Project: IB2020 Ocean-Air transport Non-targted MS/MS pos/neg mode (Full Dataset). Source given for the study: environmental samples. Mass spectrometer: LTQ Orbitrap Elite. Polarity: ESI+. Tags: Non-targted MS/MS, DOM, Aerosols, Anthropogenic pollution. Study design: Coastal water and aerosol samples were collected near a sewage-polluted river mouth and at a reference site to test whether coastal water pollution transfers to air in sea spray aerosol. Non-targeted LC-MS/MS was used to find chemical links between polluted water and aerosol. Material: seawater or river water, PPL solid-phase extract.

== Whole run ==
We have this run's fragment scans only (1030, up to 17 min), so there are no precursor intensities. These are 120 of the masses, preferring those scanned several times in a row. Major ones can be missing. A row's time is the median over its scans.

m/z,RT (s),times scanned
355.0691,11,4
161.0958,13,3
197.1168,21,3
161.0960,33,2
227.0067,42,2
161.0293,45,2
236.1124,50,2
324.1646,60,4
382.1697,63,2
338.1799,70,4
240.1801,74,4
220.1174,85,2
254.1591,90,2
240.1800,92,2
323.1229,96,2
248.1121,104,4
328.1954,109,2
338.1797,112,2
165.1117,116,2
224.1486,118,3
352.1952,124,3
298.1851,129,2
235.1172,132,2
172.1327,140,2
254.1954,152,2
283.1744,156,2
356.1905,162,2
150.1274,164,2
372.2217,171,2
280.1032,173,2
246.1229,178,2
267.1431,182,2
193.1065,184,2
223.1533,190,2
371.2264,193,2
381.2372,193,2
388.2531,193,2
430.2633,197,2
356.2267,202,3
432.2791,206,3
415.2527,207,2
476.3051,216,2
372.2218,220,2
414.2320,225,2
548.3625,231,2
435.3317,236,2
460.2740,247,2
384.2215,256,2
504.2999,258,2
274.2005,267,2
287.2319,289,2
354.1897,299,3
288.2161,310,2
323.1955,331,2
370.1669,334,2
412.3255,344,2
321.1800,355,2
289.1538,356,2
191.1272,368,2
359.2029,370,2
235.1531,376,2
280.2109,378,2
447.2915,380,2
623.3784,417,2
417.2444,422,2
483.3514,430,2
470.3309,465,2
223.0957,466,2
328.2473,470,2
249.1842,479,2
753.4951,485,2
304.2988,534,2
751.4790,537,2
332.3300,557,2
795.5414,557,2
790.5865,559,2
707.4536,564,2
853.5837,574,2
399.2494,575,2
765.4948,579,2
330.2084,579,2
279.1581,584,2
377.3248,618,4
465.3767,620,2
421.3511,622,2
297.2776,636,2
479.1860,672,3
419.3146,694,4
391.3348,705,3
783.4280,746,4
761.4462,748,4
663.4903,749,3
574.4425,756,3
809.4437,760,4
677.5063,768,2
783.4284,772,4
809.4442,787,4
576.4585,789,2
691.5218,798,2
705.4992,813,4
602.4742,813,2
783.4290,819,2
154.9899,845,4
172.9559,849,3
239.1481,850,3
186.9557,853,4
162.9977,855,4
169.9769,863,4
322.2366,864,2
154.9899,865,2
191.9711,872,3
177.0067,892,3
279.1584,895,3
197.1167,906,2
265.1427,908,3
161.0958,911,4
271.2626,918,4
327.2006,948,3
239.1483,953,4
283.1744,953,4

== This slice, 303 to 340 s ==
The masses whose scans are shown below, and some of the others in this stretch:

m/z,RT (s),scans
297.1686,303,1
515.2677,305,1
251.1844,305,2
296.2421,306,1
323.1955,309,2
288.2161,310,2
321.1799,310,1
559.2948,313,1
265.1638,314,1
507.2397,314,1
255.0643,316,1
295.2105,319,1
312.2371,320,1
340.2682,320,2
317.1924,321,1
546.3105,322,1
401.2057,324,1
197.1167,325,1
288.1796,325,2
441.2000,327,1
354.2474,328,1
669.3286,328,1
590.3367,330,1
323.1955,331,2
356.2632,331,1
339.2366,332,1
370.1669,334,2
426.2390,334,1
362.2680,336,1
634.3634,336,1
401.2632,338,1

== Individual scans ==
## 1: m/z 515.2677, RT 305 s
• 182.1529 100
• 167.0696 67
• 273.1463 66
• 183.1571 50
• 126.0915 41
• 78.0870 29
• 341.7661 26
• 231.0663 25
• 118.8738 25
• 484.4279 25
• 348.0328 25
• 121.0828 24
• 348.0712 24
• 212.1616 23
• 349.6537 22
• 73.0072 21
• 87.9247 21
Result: Best ion formula, uncertain: C22H43O13+. A better scan would help confirm this.

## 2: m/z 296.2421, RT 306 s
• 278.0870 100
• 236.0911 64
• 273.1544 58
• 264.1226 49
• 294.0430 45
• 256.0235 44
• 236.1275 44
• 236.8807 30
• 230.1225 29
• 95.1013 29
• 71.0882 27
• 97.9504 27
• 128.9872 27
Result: The ion is C14H34NO5+. A better scan would help confirm this.

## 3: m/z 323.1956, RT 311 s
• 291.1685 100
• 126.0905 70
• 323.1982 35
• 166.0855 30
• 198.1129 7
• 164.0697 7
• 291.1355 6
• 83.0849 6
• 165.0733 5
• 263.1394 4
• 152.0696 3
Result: The ion is C17H27N2O4+. A better scan would help confirm this.
Peaks:
- 83.0849 C6H11+
- 126.0905 C7H12NO+ loss of C10H15NO3
- 164.0697 C9H10NO2+ loss of C8H17NO2
- 166.0855 C9H12NO2+ loss of C8H15NO2
- 291.1685 C16H23N2O3+ loss of CH4O
- 323.1982 C17H27N2O4+ (precursor)

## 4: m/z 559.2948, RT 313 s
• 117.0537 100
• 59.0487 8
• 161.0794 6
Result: Tentatively O=C(O)CCOCCOCCOCCOCCOCCOCCOCCOCCOCCOCCC(=O)O (C24H46O14, [M+H]+). A better scan would help confirm this.
Peaks:
- 59.0487 C3H7O+
- 117.0537 C5H9O3+
- 161.0794 C7H13O4+
Ranked candidates for C24H46O14 [M+H]+:
- O=C(O)CCOCCOCCOCCOCCOCCOCCOCCOCCOCCOCCC(=O)O 0.65
- other 0.35

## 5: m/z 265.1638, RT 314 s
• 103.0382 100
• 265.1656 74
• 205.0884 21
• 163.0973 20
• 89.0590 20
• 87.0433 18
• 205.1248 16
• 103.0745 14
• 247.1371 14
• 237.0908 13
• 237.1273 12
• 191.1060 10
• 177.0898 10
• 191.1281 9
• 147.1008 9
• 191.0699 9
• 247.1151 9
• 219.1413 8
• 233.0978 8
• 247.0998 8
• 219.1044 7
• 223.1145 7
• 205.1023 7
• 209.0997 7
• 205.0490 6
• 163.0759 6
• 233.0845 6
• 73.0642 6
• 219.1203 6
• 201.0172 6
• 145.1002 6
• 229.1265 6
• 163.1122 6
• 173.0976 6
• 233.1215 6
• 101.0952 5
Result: Best ion formula, uncertain: C12H25O6+. A better scan would help confirm this.
Peaks:
- 73.0642 C4H9O+ loss of C8H16O5
- 87.0433 C4H7O2+ loss of C8H18O4
- 89.0590 C4H9O2+ loss of C8H16O4
- 101.0952 C6H13O+ loss of C6H12O5
- 103.0382 C4H7O3+ loss of C8H18O3
- 103.0745 C5H11O2+ loss of C7H14O4
- 145.1002 C11H13+
- 147.1008 C7H15O3+ loss of C5H10O3
- 177.0898 C11H13O2+
- 209.0997 C8H17O6+ loss of C4H8
- 265.1656 C12H25O6+ (precursor)
Ranked candidates for C12H24O6 [M+H]+:
- 18-Crown-6, C1COCCOCCOCCOCCOCCO1 0.12
- other 0.88

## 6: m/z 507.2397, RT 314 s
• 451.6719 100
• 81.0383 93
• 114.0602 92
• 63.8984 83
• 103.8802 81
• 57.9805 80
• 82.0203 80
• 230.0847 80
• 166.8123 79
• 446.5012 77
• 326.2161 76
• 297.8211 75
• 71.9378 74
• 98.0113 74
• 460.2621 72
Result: The ion is C21H40NaO12+. This ion alone may not settle the call.

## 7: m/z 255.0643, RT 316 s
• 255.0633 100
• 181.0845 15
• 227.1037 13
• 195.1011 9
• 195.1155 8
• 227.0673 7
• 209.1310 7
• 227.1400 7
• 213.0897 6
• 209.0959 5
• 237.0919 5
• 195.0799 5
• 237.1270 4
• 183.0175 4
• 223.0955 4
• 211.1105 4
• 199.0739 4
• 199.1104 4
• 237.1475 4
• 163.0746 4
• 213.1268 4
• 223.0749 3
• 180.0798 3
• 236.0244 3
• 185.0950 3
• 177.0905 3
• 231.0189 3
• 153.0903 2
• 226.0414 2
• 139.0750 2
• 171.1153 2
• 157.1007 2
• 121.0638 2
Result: Likely calcium adduct ion: CaC9H15N2O4+.

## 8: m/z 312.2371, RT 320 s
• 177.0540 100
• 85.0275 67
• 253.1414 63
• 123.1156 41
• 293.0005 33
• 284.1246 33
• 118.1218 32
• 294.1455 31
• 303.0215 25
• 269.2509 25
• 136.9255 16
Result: The ion is C14H34NO6+. A better scan would help confirm this.

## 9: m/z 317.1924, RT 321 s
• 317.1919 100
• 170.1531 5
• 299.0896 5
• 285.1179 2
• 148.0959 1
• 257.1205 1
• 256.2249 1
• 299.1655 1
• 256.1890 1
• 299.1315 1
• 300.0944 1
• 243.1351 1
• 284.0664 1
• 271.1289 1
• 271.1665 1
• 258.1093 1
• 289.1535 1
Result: Best ion formula, uncertain: C14H30NaO6+. This ion alone may not settle the call.

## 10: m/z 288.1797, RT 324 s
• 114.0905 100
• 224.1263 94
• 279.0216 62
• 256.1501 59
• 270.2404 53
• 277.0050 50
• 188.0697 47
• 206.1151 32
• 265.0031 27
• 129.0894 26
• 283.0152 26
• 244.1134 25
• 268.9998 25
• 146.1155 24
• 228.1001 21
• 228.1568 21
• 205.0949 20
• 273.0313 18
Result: The ion is C14H26NO5+. A better scan would help confirm this.

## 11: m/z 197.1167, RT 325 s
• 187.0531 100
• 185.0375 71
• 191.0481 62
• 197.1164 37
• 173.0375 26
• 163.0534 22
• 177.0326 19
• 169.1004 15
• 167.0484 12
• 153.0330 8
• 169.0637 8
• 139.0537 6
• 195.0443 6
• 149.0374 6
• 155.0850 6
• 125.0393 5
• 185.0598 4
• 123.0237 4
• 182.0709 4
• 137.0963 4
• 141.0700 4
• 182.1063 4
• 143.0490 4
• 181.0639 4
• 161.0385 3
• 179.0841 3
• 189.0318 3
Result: The ion is C11H17O3+. A better scan would help confirm this.

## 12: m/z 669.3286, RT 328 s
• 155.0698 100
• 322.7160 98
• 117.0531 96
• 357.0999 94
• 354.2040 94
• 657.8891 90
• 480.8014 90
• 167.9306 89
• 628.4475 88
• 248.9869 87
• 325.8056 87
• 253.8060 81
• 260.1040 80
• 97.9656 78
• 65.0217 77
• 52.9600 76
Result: Best ion formula, uncertain: C28H54NaO16+. This ion alone may not settle the call.

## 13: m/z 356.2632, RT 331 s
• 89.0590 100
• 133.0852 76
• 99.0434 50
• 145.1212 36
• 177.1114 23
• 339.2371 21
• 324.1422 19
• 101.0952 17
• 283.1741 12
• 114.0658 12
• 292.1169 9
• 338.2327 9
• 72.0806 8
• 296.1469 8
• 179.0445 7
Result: Fragments with one fitting formula: 145.1212 C8H17O2+, 133.0852 C6H13O3+, 114.0658 C4H8N3O+, 101.0952 C6H13O+, 99.0434 C5H7O2+, 89.0590 C4H9O2+, 72.0806 C4H10N+. Commonly read as 133.0852 (polyethylene glycol unit), 89.0590 (polyethylene glycol unit), though other structures fit. No formula scored well. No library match.

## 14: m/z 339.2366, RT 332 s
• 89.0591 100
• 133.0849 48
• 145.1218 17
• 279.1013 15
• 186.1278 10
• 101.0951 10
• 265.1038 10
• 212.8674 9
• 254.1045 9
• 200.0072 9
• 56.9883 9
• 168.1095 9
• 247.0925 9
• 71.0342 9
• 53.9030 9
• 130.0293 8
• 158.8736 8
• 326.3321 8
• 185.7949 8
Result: Ion C16H35O7+, likely [M+H]+ of C16H34O7; structure open.
Peaks:
- 89.0591 C4H9O2+
- 101.0951 C6H13O+
- 133.0849 C6H13O3+
- 145.1218 C8H17O2+ loss of C8H18O5
Ranked candidates for C16H34O7 [M+H]+:
- CCCCOCCOCCOCCOCCOCCOCCO 0.16
- other 0.84

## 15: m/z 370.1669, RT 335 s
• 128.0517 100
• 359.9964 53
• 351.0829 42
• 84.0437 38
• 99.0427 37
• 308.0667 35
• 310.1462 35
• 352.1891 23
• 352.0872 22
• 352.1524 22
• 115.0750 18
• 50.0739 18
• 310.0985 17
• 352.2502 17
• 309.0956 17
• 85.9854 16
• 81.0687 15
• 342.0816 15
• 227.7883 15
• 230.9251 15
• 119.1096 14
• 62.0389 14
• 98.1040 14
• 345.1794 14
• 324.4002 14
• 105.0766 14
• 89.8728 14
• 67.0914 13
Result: Best ion formula, uncertain: C18H28NO5S+. A better scan would help confirm this.

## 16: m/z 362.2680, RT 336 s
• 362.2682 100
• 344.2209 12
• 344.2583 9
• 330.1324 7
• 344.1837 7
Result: The ion is C22H36NO3+. A better scan would help confirm this.

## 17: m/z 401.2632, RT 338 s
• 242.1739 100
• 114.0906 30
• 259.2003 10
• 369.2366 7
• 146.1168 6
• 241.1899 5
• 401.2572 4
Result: [M+H]+ of C20H36N2O6; a weak lead is COC(=O)CCCCCNC(=O)CCCCC(=O)NCCCCCC(=O)OC or something close to it. Likely class: Fatty Acyls.
Peaks:
- 114.0906 C6H12NO+
- 146.1168 C7H16NO2+
- 241.1899 C13H25N2O2+ loss of C7H12O4
- 242.1739 C13H24NO3+ loss of C7H13NO3
- 259.2003 C13H27N2O3+ loss of C7H10O3
- 369.2366 C19H33N2O5+ loss of CH4O

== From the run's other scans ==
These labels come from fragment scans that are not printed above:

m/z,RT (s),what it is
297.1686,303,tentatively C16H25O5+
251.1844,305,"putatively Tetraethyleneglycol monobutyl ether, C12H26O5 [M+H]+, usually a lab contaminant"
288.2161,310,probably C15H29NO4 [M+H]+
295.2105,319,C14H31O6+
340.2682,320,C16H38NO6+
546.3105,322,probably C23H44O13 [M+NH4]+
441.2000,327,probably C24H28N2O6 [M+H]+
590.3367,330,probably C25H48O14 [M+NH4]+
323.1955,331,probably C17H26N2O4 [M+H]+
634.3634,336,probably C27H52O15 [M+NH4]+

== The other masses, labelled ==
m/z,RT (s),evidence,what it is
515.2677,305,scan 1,tentatively C22H43O13+
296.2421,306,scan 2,probably C14H34NO5+
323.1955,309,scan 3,probably C17H27N2O4+
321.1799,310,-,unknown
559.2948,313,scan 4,"tentatively O=C(O)CCOCCOCCOCCOCCOCCOCCOCCOCCOCCOCCC(=O)O, C24H46O14 [M+H]+, usually a lab contaminant"
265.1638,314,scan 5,tentatively C12H25O6+
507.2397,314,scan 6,probably C21H40NaO12+
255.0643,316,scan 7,probably a calcium adduct ion
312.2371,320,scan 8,probably C14H34NO6+
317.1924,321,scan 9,tentatively C14H30NaO6+
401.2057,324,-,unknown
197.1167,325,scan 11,probably C11H17O3+
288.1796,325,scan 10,probably C14H26NO5+
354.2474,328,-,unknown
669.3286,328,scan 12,tentatively C28H54NaO16+
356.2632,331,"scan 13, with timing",probably [M+NH4]+ of the molecule that gives 339.2366 (C16H34O7)
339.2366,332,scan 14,probably C16H34O7 [M+H]+
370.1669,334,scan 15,tentatively C18H28NO5S+
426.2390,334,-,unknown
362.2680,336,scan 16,probably C22H36NO3+
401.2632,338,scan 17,"tentatively COC(=O)CCCCCNC(=O)CCCCC(=O)NCCCCCC(=O)OC or an isomer, C20H36N2O6 [M+H]+, usually a lab contaminant"

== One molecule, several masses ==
- At 332 s, 2 masses probably come from one molecule, C16H34O7: 339.2366 [M+H]+ and 356.2632 [M+NH4]+.